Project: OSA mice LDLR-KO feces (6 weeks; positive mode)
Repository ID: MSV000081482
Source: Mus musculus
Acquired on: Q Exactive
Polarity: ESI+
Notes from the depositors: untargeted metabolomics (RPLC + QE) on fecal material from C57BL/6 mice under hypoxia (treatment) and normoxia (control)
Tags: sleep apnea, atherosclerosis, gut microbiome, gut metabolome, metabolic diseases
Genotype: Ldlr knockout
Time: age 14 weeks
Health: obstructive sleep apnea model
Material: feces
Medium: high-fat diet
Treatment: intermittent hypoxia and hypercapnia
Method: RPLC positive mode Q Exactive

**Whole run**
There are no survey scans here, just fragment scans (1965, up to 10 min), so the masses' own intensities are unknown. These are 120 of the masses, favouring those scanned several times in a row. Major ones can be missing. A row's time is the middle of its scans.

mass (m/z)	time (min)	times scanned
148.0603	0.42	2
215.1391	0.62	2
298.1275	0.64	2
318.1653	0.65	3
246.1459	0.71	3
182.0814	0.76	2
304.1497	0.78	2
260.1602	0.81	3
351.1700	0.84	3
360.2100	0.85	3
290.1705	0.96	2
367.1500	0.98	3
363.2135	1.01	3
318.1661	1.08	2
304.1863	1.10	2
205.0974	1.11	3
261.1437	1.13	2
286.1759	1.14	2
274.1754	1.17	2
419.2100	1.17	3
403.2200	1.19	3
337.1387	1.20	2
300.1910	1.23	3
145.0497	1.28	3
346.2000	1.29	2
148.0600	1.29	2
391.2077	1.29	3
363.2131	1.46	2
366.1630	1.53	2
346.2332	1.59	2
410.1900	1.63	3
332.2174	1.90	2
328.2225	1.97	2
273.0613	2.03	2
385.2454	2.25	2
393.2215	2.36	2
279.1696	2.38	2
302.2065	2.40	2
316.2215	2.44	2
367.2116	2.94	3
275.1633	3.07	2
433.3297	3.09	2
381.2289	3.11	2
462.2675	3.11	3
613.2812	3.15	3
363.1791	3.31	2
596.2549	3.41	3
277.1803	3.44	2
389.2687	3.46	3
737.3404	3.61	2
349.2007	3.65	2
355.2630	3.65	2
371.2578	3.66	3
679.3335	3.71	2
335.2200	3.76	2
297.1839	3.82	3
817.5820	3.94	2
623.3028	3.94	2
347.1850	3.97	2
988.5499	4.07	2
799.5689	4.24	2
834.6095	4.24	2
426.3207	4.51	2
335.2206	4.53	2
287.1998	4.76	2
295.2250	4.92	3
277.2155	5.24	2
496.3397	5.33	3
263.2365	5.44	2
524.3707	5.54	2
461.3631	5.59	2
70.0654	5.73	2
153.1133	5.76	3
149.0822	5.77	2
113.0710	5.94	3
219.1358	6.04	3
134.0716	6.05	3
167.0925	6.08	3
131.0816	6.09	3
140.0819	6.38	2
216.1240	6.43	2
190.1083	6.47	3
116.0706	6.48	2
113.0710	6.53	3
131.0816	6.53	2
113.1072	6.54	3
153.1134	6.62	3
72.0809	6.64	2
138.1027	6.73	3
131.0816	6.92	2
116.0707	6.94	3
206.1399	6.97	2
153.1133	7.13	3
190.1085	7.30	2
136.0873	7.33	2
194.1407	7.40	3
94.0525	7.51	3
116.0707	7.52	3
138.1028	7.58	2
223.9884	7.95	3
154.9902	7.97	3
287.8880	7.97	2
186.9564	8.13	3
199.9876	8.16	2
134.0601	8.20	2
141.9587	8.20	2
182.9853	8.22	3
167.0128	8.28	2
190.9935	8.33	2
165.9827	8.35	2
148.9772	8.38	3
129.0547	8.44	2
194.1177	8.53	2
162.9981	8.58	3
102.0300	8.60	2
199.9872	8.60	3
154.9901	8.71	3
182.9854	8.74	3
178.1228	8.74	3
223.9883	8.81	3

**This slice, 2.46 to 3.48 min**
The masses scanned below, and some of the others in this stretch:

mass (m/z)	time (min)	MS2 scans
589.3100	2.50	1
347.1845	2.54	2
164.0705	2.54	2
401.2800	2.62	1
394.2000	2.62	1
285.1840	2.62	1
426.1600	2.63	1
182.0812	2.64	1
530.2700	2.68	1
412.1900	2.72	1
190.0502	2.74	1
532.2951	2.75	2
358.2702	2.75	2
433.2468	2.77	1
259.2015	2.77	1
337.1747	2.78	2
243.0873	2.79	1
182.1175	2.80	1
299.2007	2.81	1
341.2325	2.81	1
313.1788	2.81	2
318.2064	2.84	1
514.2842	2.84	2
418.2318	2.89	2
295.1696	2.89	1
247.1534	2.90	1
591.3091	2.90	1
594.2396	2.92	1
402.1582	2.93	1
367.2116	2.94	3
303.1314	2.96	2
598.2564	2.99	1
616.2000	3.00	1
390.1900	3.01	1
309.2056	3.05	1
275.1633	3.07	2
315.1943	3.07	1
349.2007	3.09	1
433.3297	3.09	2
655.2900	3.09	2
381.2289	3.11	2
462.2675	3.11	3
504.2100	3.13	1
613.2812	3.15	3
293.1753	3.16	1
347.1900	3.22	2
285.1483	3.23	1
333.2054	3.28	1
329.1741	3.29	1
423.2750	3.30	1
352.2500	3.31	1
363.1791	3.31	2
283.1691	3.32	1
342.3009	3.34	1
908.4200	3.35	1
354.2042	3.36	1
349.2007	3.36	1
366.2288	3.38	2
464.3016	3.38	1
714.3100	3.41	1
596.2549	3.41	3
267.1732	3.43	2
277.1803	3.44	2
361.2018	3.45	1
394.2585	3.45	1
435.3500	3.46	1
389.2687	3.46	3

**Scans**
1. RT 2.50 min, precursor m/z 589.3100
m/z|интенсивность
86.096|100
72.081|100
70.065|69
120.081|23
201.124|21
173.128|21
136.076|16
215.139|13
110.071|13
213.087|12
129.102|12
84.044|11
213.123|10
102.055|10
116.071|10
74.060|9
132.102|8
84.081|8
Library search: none. No formula scored well. Small ions: 120.081 C8H10N+, 116.071 C5H10NO2+, 102.055 C4H8NO2+, 86.096 C5H12N+, 84.081 C5H10N+, 84.044 C4H6NO+, 74.060 C3H8NO+, 72.081 C4H10N+, 70.065 C4H8N+.

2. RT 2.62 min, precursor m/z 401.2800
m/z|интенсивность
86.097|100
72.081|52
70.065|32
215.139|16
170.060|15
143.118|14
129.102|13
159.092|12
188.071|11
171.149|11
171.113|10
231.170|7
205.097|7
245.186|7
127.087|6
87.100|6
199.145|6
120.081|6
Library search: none. Candidate ion formulas, none certain: C24H37N2O3+ 0.42. Small ions: 120.081 C8H10N+, 86.097 C5H12N+, 72.081 C4H10N+, 70.065 C4H8N+.

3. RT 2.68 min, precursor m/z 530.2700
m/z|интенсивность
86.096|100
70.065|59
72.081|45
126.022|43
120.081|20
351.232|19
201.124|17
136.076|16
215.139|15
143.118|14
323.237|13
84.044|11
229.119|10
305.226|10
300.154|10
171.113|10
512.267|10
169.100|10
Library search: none. No formula scored well. Small ions: 120.081 C8H10N+, 86.096 C5H12N+, 84.044 C4H6NO+, 72.081 C4H10N+, 70.065 C4H8N+.

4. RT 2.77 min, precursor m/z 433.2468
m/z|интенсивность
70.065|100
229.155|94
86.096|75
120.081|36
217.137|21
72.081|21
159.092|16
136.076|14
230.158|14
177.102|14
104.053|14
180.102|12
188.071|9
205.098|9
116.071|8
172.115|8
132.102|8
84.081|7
Best ion formula, uncertain: C22H33N4O5+. (p = 0.52).
Assigned peaks:
- 70.065: C4H8N+
- 72.081: C4H10N+
- 84.081: C5H10N+
- 86.096: C5H12N+
- 116.071: C5H10NO2+
- 120.081: C8H10N+
- 132.102: C6H14NO2+
- 136.076: C8H10NO+
- 159.092: C10H11N2+
- 177.102: C10H13N2O+
- 180.102: C10H14NO2+
- 188.071: C11H10NO2+
- 205.098: C11H13N2O2+
- 229.155: C11H21N2O3+

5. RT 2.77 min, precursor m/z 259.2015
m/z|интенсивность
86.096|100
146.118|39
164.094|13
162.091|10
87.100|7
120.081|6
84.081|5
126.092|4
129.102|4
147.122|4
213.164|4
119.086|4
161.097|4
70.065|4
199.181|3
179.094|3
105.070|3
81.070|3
Ion C13H27N2O3+, likely [M+H]+ of C13H26N2O3; structure open. (p = 0.93). Class: Carboxylic acids and derivatives.
Assigned peaks:
- 84.081: C5H10N+
- 86.096: C5H12N+
- 120.081: C8H10N+
- 146.118: C7H16NO2+

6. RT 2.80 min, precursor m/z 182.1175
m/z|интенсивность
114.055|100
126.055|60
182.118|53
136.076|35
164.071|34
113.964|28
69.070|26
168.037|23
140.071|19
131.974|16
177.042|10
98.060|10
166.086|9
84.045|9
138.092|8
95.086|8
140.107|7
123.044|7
Ion C10H16NO2+, likely [M+H]+ of C10H15NO2; structure open. (p = 0.90).
Assigned peaks:
- 69.070: C5H9+
- 84.045: C4H6NO+
- 95.086: C7H11+
- 98.060: C5H8NO+
- 114.055: C5H8NO2+
- 123.044: C7H7O2+
- 126.055: C6H8NO2+
- 136.076: C8H10NO+
- 138.092: C8H12NO+
- 140.071: C7H10NO2+
- 140.107: C8H14NO+
- 166.086: C9H12NO2+
- 182.118: precursor

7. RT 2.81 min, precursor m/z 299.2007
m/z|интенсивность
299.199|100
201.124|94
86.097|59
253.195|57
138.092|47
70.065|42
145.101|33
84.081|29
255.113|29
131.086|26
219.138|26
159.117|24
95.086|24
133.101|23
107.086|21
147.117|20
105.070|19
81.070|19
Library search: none. No formula scored well. Neutral losses: CH2O2 to 253.195. Small ions: 159.117 C12H15+, 147.117 C11H15+, 145.101 C11H13+, 133.101 C10H13+, 131.086 C10H11+, 107.086 C8H11+, 105.070 C8H9+, 95.086 C7H11+, 86.097 C5H12N+, 84.081 C5H10N+, 81.070 C6H9+, 70.065 C4H8N+.

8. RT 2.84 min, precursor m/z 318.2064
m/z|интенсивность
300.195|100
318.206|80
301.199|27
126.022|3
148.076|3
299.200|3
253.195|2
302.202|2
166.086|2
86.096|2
Composition C19H28NO3+; not identified further. (p = 1.00).
Assigned peaks:
- 300.195: C19H26NO2+
- 318.206: precursor

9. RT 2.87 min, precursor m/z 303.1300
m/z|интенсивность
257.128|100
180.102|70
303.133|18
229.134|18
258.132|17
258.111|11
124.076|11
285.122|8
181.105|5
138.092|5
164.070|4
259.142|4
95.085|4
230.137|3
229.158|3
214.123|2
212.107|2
Best ion formula, uncertain: C14H20N2NaO4+. The call may need more than this one scan. (p = 0.50).
Assigned peaks:
- 124.076: C7H10NO+
- 138.092: C8H12NO+
- 164.070: C9H10NO2+
- 180.102: C10H14NO2+
- 229.134: C14H17N2O+
- 257.128: C13H18N2NaO2+
- 258.111: C13H17NNaO3+
- 285.122: C14H18N2NaO3+
- 303.133: precursor

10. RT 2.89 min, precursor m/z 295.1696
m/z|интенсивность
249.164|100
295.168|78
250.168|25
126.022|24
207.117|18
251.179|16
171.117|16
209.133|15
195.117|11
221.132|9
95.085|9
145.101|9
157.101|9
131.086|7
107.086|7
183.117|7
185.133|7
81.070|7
Composition C20H23O2+; not identified further. (p = 0.98).
Assigned peaks:
- 81.070: C6H9+
- 95.085: C7H11+
- 107.086: C8H11+
- 131.086: C10H11+
- 145.101: C11H13+
- 157.101: C12H13+
- 171.117: C13H15+
- 183.117: C14H15+
- 185.133: C14H17+
- 195.117: C15H15+
- 207.117: C16H15+
- 209.133: C16H17+
- 221.132: C17H17+
- 249.164: C19H21+
- 251.179: C19H23+
- 295.168: precursor

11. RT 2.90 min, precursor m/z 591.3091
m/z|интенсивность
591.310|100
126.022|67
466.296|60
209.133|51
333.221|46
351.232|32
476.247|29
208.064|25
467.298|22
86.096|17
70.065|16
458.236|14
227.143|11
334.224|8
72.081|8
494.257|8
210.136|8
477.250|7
Composition C31H47N2O7S+; not identified further. (p = 0.92). Class: Steroids and steroid derivatives.
Assigned peaks:
- 70.065: C4H8N+
- 72.081: C4H10N+
- 86.096: C5H12N+
- 126.022: C2H8NO3S+
- 208.064: C7H14NO4S+
- 227.143: C16H19O+
- 591.310: precursor

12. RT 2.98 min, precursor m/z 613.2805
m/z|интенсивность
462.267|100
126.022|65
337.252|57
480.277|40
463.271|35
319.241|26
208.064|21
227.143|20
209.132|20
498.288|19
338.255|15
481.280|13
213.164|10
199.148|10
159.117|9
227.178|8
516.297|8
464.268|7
[M+NH4]+ of C26H45NO10S2; a weak lead is 3-Sulfocholyltaurine, CC(CCC(=O)NCCS(=O)(=O)O)C1CCC2C3C(O)CC4CC(OS(=O)(=O)O)CCC4(C)C3CC(O)C12C or something close to it. (p = 0.52). Class: Steroids and steroid derivatives.
Assigned peaks:
- 126.022: C2H8NO3S+
- 159.117: C12H15+
- 199.148: C15H19+
- 208.064: C7H14NO4S+
- 213.164: C16H21+
- 227.143: C16H19O+
- 227.178: C17H23+
- 464.268: C22H42NO7S+
- 480.277: C22H42NO10+
- 498.288: C23H48NO6S2+
- 516.297: C26H46NO7S+
Possible structures for C26H45NO10S2 [M+NH4]+ (probability):
- 3-Sulfocholyltaurine, CC(CCC(=O)NCCS(=O)(=O)O)C1CCC2C3C(O)CC4CC(OS(=O)(=O)O)CCC4(C)C3CC(O)C12C (28%)
- CC(CCC(=O)NCCS(=O)(=O)O)C1CCC2C3C(OS(=O)(=O)O)CC4CC(O)CCC4(C)C3CC(O)C12C (14%)
- CC(CCC(=O)NCCS(=O)(=O)O)C1CCC2C3C(O)CC4CC(O)CCC4(C)C3CC(OS(=O)(=O)O)C12C (in silico) (3%)
- not listed (55%)

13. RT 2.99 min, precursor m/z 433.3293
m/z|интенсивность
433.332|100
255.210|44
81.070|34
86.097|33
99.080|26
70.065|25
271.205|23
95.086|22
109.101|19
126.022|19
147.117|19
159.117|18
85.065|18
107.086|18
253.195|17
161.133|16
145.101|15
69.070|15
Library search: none. No formula scored well. Small ions: 161.133 C12H17+, 159.117 C12H15+, 147.117 C11H15+, 145.101 C11H13+, 109.101 C8H13+, 107.086 C8H11+, 95.086 C7H11+, 86.097 C5H12N+, 81.070 C6H9+, 70.065 C4H8N+, 69.070 C5H9+.

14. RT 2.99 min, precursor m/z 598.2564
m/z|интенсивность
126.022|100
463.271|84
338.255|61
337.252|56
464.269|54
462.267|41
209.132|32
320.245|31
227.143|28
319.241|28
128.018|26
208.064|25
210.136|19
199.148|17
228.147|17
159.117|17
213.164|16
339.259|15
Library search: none. No formula scored well. Small ions: 159.117 C12H15+.

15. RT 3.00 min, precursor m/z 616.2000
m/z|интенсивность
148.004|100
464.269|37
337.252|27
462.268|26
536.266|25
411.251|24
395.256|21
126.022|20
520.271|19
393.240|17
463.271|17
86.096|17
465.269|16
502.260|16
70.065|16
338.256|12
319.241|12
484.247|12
Best ion formula, uncertain: C26H43KNO9S2+. This ion alone may not settle the call. (p = 0.87).
Assigned peaks:
- 70.065: C4H8N+
- 86.096: C5H12N+
- 126.022: C2H8NO3S+
- 393.240: C21H38KO4+
- 395.256: C21H40KO4+
- 462.268: C22H40NO9+
- 463.271: C23H43O7S+
- 464.269: C22H42NO7S+
- 484.247: C23H43KNO5S+
- 520.271: C26H43KNO7+
- 536.266: C26H43KNO8+

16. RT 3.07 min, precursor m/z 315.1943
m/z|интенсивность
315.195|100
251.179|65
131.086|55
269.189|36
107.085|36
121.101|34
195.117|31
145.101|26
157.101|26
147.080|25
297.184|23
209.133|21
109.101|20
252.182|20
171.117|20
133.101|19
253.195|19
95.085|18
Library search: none. No formula scored well. Neutral losses: H2O to 297.184, CH2O2 to 269.189, CH2O2 + H2O to 251.179. Small ions: 171.117 C13H15+, 157.101 C12H13+, 145.101 C11H13+, 133.101 C10H13+, 131.086 C10H11+, 121.101 C9H13+, 109.101 C8H13+, 107.085 C8H11+, 95.085 C7H11+.

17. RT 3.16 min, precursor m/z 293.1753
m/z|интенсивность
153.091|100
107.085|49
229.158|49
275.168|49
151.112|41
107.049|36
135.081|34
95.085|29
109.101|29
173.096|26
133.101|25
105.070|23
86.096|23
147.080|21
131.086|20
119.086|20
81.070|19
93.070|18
Formula only (level 4): C17H24O4, [M+H]+.
Assigned peaks:
- 81.070: C6H9+
- 93.070: C7H9+
- 95.085: C7H11+
- 105.070: C8H9+
- 107.049: C7H7O+
- 107.085: C8H11+
- 109.101: C8H13+
- 119.086: C9H11+
- 131.086: C10H11+
- 133.101: C10H13+
- 135.081: C9H11O+
- 147.080: C10H11O+
- 151.112: C10H15O+
- 153.091: C9H13O2+
- 173.096: C12H13O+
- 229.158: C16H21O+

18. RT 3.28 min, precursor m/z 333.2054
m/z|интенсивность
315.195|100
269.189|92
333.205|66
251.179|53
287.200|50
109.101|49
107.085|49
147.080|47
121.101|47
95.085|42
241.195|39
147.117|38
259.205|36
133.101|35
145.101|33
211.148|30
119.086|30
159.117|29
Level 3: related to the [M+H]+ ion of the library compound, C=CC1(C)CC(O)C2(CCC3C(C)(C(=O)O)CCCC3(C)C2=O)C1, with -H2 (-2.0157 Da). Formula C20H28O4, [M+H]+. Treat the relationship as a lead only.
Assigned peaks:
- 107.085: C8H11+
- 109.101: C8H13+
- 119.086: C9H11+
- 121.101: C9H13+
- 133.101: C10H13+
- 145.101: C11H13+
- 147.117: C11H15+
- 159.117: C12H15+
- 211.148: C16H19+
- 241.195: C18H25+
- 251.179: C19H23+
- 269.189: C19H25O+
- 287.200: C19H27O2+
- 315.195: C20H27O3+
- 333.205: precursor

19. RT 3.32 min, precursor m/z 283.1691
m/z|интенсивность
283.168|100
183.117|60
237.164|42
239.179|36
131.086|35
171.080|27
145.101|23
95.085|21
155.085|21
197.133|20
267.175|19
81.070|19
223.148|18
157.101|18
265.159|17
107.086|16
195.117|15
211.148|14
Level 4: C19H23O2+.
Assigned peaks:
- 81.070: C6H9+
- 95.085: C7H11+
- 107.086: C8H11+
- 131.086: C10H11+
- 145.101: C11H13+
- 155.085: C12H11+
- 157.101: C12H13+
- 171.080: C12H11O+
- 183.117: C14H15+
- 195.117: C15H15+
- 197.133: C15H17+
- 211.148: C16H19+
- 223.148: C17H19+
- 237.164: C18H21+
- 239.179: C18H23+
- 265.159: C19H21O+
- 283.168: precursor

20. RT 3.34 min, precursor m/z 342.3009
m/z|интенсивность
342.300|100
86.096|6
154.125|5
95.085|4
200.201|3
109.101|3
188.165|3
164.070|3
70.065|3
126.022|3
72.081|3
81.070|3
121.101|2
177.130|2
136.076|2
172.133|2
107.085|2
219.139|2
Composition C20H40NO3+; not identified further. (p = 0.92).
Assigned peaks:
- 70.065: C4H8N+
- 72.081: C4H10N+
- 81.070: C6H9+
- 86.096: C5H12N+
- 95.085: C7H11+
- 107.085: C8H11+
- 109.101: C8H13+
- 121.101: C9H13+
- 136.076: C8H10NO+
- 172.133: C9H18NO2+
- 188.165: C10H22NO2+
- 200.201: C12H26NO+
- 342.300: precursor

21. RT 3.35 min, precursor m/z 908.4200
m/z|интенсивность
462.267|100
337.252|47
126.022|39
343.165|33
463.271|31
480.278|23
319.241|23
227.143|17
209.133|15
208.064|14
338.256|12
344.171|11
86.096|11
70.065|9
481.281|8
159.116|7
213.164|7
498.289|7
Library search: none. No formula scored well. Small ions: 159.116 C12H15+, 86.096 C5H12N+, 70.065 C4H8N+.

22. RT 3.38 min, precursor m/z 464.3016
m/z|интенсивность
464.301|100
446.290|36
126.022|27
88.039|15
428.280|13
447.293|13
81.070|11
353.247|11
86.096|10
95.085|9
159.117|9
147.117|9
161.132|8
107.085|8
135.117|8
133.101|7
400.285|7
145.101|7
Ion C26H42NO6+, likely [M+H]+ of C26H41NO6; structure open. (p = 0.81). Class: Steroids and steroid derivatives.
Assigned peaks:
- 81.070: C6H9+
- 86.096: C5H12N+
- 88.039: C3H6NO2+
- 95.085: C7H11+
- 107.085: C8H11+
- 133.101: C10H13+
- 135.117: C10H15+
- 145.101: C11H13+
- 147.117: C11H15+
- 159.117: C12H15+
- 161.132: C12H17+
- 353.247: C24H33O2+
- 400.285: C25H38NO3+
- 428.280: C26H38NO4+
- 446.290: C26H40NO5+
- 464.301: precursor

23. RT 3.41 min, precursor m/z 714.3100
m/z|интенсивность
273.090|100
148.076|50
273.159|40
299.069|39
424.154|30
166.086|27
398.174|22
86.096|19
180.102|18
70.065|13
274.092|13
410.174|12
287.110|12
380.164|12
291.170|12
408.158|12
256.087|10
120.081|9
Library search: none. No formula scored well. Small ions: 120.081 C8H10N+, 86.096 C5H12N+, 70.065 C4H8N+.

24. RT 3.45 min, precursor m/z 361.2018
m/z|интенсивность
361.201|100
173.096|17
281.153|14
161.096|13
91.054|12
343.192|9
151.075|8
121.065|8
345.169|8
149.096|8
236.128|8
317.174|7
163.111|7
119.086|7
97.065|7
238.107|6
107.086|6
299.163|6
Composition C21H29O5+; not identified further. (p = 0.99).
Assigned peaks:
- 91.054: C7H7+
- 97.065: C6H9O+
- 107.086: C8H11+
- 119.086: C9H11+
- 121.065: C8H9O+
- 149.096: C10H13O+
- 151.075: C9H11O2+
- 161.096: C11H13O+
- 163.111: C11H15O+
- 173.096: C12H13O+
- 281.153: C19H21O2+
- 299.163: C19H23O3+
- 317.174: C19H25O4+
- 343.192: C21H27O4+
- 345.169: C20H25O5+
- 361.201: precursor
Possible structures for C21H28O5 [M+H]+ (probability):
- CC12OCC3OC4=C5CC=C6CC(O)C(O)CC6(C)C5CCC4(CO1)C32 (6%)
- CC12CCC(=O)C=C1CCC1C2C(O)CC2(C)C1CC1OC12C(=O)CO (3%)
- Aldosterone, CC12CCC(=O)C=C1CCC1C2C(O)CC2(C=O)C(C(=O)CO)CCC12 (3%)
- not listed (88%)

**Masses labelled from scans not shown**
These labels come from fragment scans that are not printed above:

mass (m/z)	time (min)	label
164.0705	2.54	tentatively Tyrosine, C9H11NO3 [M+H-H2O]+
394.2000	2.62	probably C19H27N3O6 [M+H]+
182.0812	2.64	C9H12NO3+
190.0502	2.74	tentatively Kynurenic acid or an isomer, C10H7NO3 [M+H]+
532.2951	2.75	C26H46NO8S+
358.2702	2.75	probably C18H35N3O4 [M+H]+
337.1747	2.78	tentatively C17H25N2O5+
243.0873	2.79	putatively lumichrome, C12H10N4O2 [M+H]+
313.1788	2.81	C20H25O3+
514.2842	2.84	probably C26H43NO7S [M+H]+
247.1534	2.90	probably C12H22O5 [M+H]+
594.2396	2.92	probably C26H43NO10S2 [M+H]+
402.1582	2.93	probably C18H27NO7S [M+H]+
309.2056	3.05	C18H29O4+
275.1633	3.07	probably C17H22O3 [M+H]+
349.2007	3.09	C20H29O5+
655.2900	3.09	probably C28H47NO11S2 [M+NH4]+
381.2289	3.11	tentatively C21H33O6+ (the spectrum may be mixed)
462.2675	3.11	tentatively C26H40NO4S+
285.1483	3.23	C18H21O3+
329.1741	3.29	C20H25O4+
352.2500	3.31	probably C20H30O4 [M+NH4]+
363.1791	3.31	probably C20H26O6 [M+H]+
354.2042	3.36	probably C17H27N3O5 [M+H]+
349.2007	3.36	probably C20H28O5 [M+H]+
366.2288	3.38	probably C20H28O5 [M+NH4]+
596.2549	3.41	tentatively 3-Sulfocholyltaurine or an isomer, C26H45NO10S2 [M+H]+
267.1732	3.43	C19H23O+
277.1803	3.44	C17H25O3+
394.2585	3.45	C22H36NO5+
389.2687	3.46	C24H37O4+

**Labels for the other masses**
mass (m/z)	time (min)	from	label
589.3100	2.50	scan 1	unlabelled
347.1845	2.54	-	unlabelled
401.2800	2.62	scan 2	unlabelled
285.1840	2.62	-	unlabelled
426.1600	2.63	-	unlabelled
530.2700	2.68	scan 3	unlabelled
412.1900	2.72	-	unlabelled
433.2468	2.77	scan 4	tentatively C22H33N4O5+
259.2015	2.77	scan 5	probably C13H26N2O3 [M+H]+
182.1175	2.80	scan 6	probably C10H15NO2 [M+H]+
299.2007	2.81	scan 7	unlabelled
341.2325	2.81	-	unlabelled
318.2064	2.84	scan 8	C19H28NO3+
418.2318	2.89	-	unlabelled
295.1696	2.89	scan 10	C20H23O2+
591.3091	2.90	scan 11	C31H47N2O7S+
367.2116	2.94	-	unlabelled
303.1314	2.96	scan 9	tentatively C14H20N2NaO4+
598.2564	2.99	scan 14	unlabelled
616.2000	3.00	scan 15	tentatively C26H43KNO9S2+
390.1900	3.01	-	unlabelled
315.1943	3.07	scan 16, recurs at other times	unlabelled (perhaps background, or a peak's tail)
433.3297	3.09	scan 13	unlabelled
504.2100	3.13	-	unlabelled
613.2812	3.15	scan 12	tentatively 3-Sulfocholyltaurine or an isomer, C26H45NO10S2 [M+NH4]+
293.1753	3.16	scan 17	probably C17H24O4 [M+H]+
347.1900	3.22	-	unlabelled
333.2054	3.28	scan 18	probably C20H28O4 [M+H]+
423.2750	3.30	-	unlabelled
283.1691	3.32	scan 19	C19H23O2+
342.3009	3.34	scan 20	C20H40NO3+
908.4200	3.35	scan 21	unlabelled
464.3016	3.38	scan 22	probably C26H41NO6 [M+H]+
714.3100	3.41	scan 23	unlabelled
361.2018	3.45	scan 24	C21H29O5+
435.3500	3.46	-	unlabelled